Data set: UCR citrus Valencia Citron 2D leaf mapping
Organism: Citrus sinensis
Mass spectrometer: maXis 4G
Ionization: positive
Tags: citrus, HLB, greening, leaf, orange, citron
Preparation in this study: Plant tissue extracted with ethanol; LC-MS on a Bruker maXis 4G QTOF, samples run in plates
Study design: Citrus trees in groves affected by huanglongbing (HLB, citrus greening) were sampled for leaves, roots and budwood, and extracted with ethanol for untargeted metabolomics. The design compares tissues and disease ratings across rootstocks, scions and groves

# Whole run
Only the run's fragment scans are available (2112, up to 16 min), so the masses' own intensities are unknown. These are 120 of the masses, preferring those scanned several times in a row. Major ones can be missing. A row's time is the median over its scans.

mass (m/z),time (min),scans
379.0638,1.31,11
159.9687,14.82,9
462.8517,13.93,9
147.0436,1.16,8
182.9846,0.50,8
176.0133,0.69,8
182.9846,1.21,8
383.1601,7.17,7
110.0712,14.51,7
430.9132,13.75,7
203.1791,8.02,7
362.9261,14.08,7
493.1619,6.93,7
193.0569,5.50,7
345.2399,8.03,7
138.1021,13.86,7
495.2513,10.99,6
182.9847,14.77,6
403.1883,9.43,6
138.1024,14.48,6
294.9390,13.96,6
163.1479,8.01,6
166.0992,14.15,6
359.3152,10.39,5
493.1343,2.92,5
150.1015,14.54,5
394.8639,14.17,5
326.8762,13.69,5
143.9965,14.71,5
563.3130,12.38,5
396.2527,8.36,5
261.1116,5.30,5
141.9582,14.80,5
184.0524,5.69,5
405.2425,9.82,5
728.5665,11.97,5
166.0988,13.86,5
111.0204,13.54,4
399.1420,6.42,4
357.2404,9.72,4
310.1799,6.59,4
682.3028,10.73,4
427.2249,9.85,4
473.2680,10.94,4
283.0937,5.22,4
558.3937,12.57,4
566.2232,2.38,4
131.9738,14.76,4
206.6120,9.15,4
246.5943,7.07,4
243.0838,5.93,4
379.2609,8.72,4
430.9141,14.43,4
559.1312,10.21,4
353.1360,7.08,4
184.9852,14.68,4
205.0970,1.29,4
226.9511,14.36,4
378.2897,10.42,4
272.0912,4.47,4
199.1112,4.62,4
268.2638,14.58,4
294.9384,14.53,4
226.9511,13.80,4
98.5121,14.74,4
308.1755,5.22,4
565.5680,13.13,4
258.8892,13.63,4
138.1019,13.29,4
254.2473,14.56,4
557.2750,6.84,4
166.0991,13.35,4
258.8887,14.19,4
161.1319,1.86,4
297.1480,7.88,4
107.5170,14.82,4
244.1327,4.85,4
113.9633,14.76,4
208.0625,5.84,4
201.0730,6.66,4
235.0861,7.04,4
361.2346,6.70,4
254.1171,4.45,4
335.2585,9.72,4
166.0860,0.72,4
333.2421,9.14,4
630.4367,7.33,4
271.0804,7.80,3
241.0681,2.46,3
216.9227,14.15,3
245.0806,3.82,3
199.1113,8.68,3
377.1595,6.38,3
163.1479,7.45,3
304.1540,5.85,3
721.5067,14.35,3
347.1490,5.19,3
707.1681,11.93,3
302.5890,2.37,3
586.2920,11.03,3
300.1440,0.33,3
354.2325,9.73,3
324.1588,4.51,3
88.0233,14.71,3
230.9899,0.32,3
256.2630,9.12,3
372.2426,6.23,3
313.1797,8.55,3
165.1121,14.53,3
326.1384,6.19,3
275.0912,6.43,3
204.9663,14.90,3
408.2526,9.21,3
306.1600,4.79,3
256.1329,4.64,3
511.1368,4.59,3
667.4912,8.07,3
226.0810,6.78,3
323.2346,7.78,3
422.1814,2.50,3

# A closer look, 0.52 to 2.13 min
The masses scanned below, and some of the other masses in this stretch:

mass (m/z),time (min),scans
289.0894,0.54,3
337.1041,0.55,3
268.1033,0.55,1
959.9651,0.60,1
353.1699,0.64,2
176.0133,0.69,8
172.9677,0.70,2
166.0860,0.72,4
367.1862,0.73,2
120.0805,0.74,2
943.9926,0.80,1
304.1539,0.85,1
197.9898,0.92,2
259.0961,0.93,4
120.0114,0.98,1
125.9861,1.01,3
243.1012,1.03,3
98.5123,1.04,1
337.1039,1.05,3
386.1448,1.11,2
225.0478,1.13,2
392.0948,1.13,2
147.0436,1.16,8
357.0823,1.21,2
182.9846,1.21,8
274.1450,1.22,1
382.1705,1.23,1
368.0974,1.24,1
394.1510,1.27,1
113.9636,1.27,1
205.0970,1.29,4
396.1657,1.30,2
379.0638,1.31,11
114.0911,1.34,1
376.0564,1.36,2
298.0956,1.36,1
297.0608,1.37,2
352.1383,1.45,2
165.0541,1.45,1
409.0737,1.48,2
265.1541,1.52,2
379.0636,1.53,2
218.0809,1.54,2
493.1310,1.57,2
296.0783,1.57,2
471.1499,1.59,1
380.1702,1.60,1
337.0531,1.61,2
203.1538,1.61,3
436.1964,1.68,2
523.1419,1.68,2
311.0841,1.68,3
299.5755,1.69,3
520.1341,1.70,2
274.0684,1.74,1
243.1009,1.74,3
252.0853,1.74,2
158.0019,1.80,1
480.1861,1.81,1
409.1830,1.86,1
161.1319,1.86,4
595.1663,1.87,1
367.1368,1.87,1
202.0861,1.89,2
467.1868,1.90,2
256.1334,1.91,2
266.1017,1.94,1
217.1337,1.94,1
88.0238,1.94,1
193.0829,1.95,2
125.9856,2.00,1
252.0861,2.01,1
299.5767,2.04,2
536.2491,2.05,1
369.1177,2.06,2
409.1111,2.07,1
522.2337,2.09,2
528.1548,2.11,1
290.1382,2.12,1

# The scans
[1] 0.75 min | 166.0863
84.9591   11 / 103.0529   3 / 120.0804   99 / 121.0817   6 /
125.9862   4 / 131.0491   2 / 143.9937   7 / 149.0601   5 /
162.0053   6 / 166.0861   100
[M+H]+ of C9H11NO2, probably Phenylalanine, NC(Cc1ccccc1)C(=O)O. A better scan would help confirm this.
Candidates for C9H11NO2 [M+H]+, with the chance of each:
- 0.87 Phenylalanine, NC(Cc1ccccc1)C(=O)O
- 0.13 something else
Peak assignments:
- 120.0804 C8H10N+ phenylalanine immonium
- 149.0601 C9H9O2+ loss of NH3
- 166.0861 C9H12NO2+ (precursor)

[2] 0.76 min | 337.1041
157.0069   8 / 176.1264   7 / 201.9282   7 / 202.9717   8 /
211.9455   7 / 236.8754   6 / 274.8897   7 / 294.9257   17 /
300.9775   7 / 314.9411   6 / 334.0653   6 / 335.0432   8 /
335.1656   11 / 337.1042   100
Ion formula probably C18H18NaO5+. This ion alone may not settle the call.

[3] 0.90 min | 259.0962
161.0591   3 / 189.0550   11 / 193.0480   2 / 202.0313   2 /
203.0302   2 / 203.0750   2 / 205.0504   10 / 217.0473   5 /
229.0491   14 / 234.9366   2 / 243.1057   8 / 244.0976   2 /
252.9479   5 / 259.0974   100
Ion C15H15O4+, likely [M+H]+ of C15H14O4; structure open.
Candidates for C15H14O4 [M+H]+, with the chance of each:
- 0.09 Ptaeroxylin, CC1=CCc2c(cc3oc(C)cc(=O)c3c2O)OC1
- 0.03 5-hydroxy-2,2,8-trimethylpyrano[2,3-f]chromen-10-one, Cc1cc(=O)c2c3c(c(O)cc2o1)C=CC(C)(C)O3
- 0.88 something else
Peak assignments:
- 161.0591 C10H9O2+ loss of C5H6O2
- 189.0550 C11H9O3+ loss of C4H6O
- 193.0480 C10H9O4+ loss of C5H6
- 205.0504 C11H9O4+ loss of C4H6
- 217.0473 C12H9O4+ loss of C3H6
- 229.0491 C13H9O4+ loss of C2H6
- 259.0974 C15H15O4+ (precursor)

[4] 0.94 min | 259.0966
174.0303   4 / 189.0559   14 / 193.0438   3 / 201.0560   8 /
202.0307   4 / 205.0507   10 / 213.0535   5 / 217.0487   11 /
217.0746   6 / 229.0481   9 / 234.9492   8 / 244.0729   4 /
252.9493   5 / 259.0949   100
Tentatively Ptaeroxylin, CC1=CCc2c(cc3oc(C)cc(=O)c3c2O)OC1 or a related isomer (C15H14O4, [M+H]+).
Candidates for C15H14O4 [M+H]+, with the chance of each:
- 0.43 Ptaeroxylin, CC1=CCc2c(cc3oc(C)cc(=O)c3c2O)OC1
- 0.57 something else
Peak assignments:
- 189.0559 C11H9O3+ loss of C4H6O
- 205.0507 C11H9O4+ loss of C4H6
- 213.0535 C13H9O3+ loss of C2H6O
- 217.0487 C12H9O4+ loss of C3H6
- 229.0481 C13H9O4+ loss of C2H6
- 259.0949 C15H15O4+ (precursor)

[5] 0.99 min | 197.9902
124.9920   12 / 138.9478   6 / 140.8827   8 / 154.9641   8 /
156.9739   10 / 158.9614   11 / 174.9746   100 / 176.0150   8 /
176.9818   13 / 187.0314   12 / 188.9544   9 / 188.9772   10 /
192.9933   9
Likely inorganic or metal-containing ion. A better scan would help confirm this.

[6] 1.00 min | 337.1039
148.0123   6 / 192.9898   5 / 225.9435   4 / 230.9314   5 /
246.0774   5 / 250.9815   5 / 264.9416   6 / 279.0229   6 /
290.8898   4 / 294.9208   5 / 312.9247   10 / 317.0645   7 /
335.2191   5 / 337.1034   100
Ion formula probably C18H18NaO5+. This ion alone may not settle the call.

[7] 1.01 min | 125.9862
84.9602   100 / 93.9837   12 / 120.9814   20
Probably not a sample metabolite as such: calcium adduct ion, CaC3H4NO2+. A better scan would help confirm this.

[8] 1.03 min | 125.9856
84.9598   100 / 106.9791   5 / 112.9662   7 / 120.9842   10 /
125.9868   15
Probably not a sample metabolite as such: calcium adduct ion, CaC3H4NO2+. A better scan would help confirm this.

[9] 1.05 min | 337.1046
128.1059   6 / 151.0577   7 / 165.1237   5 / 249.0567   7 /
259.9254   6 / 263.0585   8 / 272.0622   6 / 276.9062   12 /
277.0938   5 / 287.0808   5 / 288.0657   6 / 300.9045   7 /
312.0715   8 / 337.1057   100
Ion formula probably C18H18NaO5+. This ion alone may not settle the call.

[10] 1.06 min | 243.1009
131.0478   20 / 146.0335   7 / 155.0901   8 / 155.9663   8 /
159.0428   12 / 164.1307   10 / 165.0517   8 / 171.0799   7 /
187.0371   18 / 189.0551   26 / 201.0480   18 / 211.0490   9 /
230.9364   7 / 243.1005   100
Ion formula probably C15H15O3+.

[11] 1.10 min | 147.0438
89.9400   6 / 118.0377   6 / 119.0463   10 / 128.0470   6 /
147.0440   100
Composition C9H7O2+; not identified further.

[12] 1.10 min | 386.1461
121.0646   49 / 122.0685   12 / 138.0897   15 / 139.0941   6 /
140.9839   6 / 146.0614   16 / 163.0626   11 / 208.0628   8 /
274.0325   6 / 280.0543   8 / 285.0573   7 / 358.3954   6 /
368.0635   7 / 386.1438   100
Ion C17H24NO9+, likely [M+H]+ of C17H23NO9; structure open. A better scan would help confirm this.
Candidates for C17H23NO9 [M+H]+, with the chance of each:
- 0.17 NCCc1ccc(OC2OC(COC(=O)CC(=O)O)C(O)C(O)C2O)cc1 (in silico)
- 0.83 something else
Peak assignments:
- 121.0646 C8H9O+
- 138.0897 C8H12NO+
- 285.0573 C12H13O8+
- 386.1438 C17H24NO9+ (precursor)

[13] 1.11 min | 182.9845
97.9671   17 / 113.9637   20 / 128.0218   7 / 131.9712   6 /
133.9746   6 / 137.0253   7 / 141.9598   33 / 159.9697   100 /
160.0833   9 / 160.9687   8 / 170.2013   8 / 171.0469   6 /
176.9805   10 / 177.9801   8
Likely inorganic or metal-containing ion.

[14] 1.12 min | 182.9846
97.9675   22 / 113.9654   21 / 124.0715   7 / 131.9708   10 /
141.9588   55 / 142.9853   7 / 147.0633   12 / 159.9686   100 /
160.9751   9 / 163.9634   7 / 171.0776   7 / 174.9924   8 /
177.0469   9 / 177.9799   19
Likely inorganic or metal-containing ion.

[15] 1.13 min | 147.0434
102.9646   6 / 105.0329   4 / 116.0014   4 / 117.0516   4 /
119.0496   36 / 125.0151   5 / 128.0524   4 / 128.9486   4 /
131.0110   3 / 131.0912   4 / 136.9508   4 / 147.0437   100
Ion formula probably C9H7O2+.
Peak assignments:
- 105.0329 C7H5O+ loss of C2H2O
- 119.0496 C8H7O+ loss of CO
- 147.0437 C9H7O2+ (precursor)

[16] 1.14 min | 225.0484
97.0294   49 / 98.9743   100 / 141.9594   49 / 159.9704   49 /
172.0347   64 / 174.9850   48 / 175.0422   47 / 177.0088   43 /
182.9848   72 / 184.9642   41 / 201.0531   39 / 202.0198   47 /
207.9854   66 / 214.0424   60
By mass alone: 97.0294 C5H5O2+. Formula: undetermined. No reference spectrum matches.

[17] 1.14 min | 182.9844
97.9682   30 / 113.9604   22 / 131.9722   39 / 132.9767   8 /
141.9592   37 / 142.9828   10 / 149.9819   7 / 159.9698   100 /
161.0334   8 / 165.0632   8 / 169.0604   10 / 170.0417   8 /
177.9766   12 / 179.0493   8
Likely inorganic or metal-containing ion.

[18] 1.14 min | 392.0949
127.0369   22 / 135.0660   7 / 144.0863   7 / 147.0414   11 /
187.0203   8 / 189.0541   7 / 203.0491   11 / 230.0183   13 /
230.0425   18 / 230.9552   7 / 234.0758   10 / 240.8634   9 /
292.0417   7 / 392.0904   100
Ion C16H19NNaO9+, likely [M+Na]+ of C16H19NO9; structure open. A better scan would help confirm this.
Candidates for C16H19NO9 [M+Na]+, with the chance of each:
- 0.15 O=C(O)CC1(OC2OC(CO)C(O)C(O)C2O)C(=O)Nc2ccccc21
- 0.85 something else
Peak assignments:
- 127.0369 C4H8NaO3+
- 135.0660 C5H11O4+
- 147.0414 C7H8NaO2+
- 187.0203 C5H8NaO6+
- 189.0541 C11H9O3+
- 230.0425 C10H9NNaO4+
- 234.0758 C12H12NO4+
- 292.0417 C11H11NNaO7+
- 392.0904 C16H19NNaO9+ (precursor)

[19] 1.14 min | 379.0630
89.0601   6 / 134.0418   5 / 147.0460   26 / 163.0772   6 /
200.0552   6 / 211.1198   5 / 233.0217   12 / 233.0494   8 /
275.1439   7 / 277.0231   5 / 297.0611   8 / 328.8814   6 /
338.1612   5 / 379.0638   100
Ion formula probably C15H16NaO10+. A better scan would help confirm this.

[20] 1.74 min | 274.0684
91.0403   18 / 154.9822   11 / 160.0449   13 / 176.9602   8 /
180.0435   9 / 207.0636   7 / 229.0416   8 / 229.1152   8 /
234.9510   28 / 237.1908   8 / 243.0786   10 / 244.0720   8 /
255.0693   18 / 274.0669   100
Composition C12H13NNaO5+; not identified further. This ion alone may not settle the call.

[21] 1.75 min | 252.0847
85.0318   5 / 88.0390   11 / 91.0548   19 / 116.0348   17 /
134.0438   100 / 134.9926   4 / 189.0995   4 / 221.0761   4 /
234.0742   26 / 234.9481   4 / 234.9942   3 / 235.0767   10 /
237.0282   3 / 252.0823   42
[M+H]+ of C12H13NO5, probably Phenylacetylaspartic acid, O=C(O)CC(NC(=O)Cc1ccccc1)C(=O)O. Likely class: Carboxylic acids and derivatives.
Candidates for C12H13NO5 [M+H]+, with the chance of each:
- 0.87 Phenylacetylaspartic acid, O=C(O)CC(NC(=O)Cc1ccccc1)C(=O)O
- 0.13 something else
Peak assignments:
- 88.0390 C3H6NO2+
- 91.0548 C7H7+ benzyl/tropylium
- 116.0348 C4H6NO3+
- 134.0438 C4H8NO4+ from *NC(CC(=O)O)C(=O)O
- 234.0742 C12H12NO4+ loss of H2O

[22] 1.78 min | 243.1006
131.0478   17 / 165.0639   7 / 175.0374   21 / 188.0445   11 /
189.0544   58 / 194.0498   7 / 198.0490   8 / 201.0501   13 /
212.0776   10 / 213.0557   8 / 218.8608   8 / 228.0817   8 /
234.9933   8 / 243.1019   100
Ion formula probably C15H15O3+.

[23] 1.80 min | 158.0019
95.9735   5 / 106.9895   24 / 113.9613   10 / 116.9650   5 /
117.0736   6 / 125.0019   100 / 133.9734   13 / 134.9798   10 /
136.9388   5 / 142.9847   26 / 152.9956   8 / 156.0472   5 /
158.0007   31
Likely inorganic or metal-containing ion. A better scan would help confirm this.

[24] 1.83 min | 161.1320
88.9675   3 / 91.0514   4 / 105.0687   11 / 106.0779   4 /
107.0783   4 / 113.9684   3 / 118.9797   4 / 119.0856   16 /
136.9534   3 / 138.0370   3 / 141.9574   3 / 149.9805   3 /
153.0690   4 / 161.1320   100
Ion formula probably C12H17+.

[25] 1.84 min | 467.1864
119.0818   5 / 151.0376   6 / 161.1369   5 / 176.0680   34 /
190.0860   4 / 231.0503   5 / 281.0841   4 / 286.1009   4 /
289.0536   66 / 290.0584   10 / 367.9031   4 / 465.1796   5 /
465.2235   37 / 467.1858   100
Ion formula probably C21H32NaO10+. This ion alone may not settle the call.
Peak assignments:
- 231.0503 C9H11O7+
- 467.1858 C21H32NaO10+ (precursor)

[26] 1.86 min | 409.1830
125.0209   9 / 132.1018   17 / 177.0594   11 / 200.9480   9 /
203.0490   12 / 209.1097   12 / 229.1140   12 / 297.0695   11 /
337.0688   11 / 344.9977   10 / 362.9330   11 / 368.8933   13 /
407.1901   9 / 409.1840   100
Composition C19H30NaO8+; not identified further. This ion alone may not settle the call.

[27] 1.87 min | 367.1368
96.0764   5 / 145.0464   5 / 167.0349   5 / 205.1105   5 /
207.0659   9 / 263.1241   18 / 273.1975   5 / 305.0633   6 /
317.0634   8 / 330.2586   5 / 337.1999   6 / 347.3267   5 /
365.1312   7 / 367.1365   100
Composition C16H24NaO8+; not identified further. A better scan would help confirm this.

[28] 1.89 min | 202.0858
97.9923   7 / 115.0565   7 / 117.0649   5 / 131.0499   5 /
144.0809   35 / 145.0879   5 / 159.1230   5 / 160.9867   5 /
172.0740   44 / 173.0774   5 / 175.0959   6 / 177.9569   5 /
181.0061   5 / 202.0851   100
Ion formula probably C12H12NO2+.
Peak assignments:
- 131.0499 C9H7O+ loss of C3H5NO
- 144.0809 C10H10N+ loss of C2H2O2
- 172.0740 C11H10NO+ loss of CH2O
- 202.0851 C12H12NO2+ (precursor)

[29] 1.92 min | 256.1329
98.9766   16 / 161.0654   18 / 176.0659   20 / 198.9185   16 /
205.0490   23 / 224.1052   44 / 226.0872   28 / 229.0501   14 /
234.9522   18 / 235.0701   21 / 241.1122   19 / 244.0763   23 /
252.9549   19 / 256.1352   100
Ion formula probably C16H18NO2+. Much of the strong signal is not assigned to this ion.

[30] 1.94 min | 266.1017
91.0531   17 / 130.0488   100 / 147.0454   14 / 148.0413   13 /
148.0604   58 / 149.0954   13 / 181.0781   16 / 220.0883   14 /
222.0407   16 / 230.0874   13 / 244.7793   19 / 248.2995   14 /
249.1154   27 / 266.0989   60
Tentatively N-Phenylacetylglutamic acid, O=C(O)CCC(NC(=O)Cc1ccccc1)C(=O)O or a related isomer (C13H15NO5, [M+H]+). A better scan would help confirm this.
Candidates for C13H15NO5 [M+H]+, with the chance of each:
- 0.19 N-Phenylacetylglutamic acid, O=C(O)CCC(NC(=O)Cc1ccccc1)C(=O)O
- 0.81 something else
Peak assignments:
- 91.0531 C7H7+
- 130.0488 C5H8NO3+
- 148.0604 C5H10NO4+
- 149.0954 C10H13O+
- 222.0407 C10H8NO5+ loss of C3H8
- 266.0989 C13H16NO5+ (precursor)

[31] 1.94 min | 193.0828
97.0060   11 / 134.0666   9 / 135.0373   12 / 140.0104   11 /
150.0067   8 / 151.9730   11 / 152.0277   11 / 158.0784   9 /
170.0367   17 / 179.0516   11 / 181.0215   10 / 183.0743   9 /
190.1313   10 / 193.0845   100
Composition C9H14NaO3+; not identified further. This ion alone may not settle the call.

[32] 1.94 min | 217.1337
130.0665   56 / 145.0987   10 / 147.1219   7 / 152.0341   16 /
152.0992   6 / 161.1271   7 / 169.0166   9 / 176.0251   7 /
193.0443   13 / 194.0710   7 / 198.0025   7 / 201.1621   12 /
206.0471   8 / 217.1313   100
Ion formula probably C13H17N2O+.

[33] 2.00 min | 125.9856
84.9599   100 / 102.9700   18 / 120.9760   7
Probably not a sample metabolite as such: calcium adduct ion, CaC3H4NO2+.

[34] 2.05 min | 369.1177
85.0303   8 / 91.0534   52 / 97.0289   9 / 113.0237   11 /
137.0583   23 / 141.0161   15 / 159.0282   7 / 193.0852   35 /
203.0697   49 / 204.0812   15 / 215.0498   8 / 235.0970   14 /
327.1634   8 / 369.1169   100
Ion formula probably C17H21O9+.
Peak assignments:
- 91.0534 C7H7+
- 97.0289 C5H5O2+
- 113.0237 C5H5O3+
- 137.0583 C8H9O2+
- 159.0282 C6H7O5+
- 193.0852 C11H13O3+
- 203.0697 C12H11O3+
- 235.0970 C13H15O4+
- 369.1169 C17H21O9+ (precursor)

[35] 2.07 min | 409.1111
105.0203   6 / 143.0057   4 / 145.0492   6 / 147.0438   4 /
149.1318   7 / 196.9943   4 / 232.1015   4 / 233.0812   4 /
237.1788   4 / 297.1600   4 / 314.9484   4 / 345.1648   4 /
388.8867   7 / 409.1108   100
Ion formula probably C17H22NaO10+. A better scan would help confirm this.

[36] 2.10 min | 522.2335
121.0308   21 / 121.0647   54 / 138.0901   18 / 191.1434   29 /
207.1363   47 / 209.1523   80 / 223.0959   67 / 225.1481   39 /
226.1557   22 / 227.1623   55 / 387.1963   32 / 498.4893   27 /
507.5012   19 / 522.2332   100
Formula: undetermined. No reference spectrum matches.

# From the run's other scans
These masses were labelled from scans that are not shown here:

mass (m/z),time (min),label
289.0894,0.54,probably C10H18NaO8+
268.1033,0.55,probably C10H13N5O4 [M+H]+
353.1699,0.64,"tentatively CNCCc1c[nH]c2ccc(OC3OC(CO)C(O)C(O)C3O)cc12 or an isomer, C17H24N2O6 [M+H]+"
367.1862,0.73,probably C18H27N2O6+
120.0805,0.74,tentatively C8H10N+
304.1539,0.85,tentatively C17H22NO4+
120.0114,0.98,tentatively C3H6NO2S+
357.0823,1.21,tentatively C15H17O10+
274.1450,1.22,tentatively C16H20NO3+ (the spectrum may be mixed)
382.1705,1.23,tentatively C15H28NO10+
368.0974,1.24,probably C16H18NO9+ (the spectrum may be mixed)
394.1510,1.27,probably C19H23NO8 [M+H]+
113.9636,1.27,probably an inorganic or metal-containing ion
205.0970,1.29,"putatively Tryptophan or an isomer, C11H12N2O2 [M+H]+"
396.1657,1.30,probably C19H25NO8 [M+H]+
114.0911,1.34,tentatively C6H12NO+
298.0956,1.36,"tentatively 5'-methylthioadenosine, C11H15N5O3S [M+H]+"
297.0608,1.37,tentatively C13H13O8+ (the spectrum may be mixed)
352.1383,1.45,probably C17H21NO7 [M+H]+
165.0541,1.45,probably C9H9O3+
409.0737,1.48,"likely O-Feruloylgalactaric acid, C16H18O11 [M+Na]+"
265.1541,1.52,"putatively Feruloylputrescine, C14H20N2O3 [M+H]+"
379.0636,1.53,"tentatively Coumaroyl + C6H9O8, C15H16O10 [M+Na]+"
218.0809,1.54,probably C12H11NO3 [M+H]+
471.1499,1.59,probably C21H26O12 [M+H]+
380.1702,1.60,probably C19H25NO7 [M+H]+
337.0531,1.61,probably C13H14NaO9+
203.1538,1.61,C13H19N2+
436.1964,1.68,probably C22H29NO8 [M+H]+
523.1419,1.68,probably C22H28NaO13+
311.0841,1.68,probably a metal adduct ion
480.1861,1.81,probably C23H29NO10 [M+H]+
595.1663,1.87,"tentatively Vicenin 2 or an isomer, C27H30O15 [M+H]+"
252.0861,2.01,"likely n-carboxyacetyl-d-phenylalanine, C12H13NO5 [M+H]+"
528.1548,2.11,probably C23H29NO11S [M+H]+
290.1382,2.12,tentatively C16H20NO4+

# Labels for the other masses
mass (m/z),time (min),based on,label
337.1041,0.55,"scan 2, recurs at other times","tentatively C18H18NaO5+ (perhaps background, or a peak's tail)"
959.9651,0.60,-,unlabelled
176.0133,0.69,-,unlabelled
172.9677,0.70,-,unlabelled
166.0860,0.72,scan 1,"likely Phenylalanine, C9H11NO2 [M+H]+"
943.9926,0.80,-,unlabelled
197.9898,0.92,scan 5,probably an inorganic or metal-containing ion
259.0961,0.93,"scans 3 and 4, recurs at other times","tentatively Ptaeroxylin or an isomer, C15H14O4 [M+H]+ (perhaps background, or a peak's tail)"
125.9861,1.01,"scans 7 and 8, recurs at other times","probably a calcium adduct ion (perhaps background, or a peak's tail)"
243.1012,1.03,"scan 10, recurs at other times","tentatively C15H15O3+ (perhaps background, or a peak's tail)"
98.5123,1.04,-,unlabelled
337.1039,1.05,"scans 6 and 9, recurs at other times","tentatively C18H18NaO5+ (perhaps background, or a peak's tail)"
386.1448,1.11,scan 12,probably C17H23NO9 [M+H]+
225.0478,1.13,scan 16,unlabelled
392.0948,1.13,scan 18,probably C16H19NO9 [M+Na]+
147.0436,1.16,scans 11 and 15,probably C9H7O2+
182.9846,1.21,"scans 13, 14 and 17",probably an inorganic or metal-containing ion
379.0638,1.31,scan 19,tentatively C15H16NaO10+
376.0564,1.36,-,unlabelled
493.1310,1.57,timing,probably [M+Na]+ of the molecule that gives 471.1499 (C21H26O12)
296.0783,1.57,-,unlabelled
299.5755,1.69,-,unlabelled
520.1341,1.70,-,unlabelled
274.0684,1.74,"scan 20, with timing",probably [M+Na]+ of the molecule that gives 252.0853 (likely Phenylacetylaspartic acid)
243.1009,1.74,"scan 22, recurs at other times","tentatively C15H15O3+ (perhaps background, or a peak's tail)"
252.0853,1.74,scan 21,"likely Phenylacetylaspartic acid, C12H13NO5 [M+H]+"
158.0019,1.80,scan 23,probably an inorganic or metal-containing ion
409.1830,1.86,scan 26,probably C19H30NaO8+
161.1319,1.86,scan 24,tentatively C12H17+
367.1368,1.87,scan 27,probably C16H24NaO8+
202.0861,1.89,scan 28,tentatively C12H12NO2+
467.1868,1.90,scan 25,tentatively C21H32NaO10+
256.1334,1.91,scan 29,tentatively C16H18NO2+ (the spectrum may be mixed)
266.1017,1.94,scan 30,"tentatively N-Phenylacetylglutamic acid or an isomer, C13H15NO5 [M+H]+"
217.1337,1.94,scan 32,tentatively C13H17N2O+
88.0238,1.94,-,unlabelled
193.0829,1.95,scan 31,probably C9H14NaO3+
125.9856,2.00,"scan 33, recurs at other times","probably a calcium adduct ion (perhaps background, or a peak's tail)"
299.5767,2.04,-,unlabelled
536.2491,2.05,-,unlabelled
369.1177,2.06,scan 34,tentatively C17H21O9+
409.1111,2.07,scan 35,tentatively C17H22NaO10+
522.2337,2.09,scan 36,unlabelled

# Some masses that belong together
- At 1.59 min, 2 masses probably come from one molecule, C21H26O12: 471.1499 [M+H]+ and 493.1310 [M+Na]+.
- At 1.74 min, 2 masses probably come from one molecule, likely Phenylacetylaspartic acid (C12H13NO5): 252.0853 [M+H]+ and 274.0684 [M+Na]+.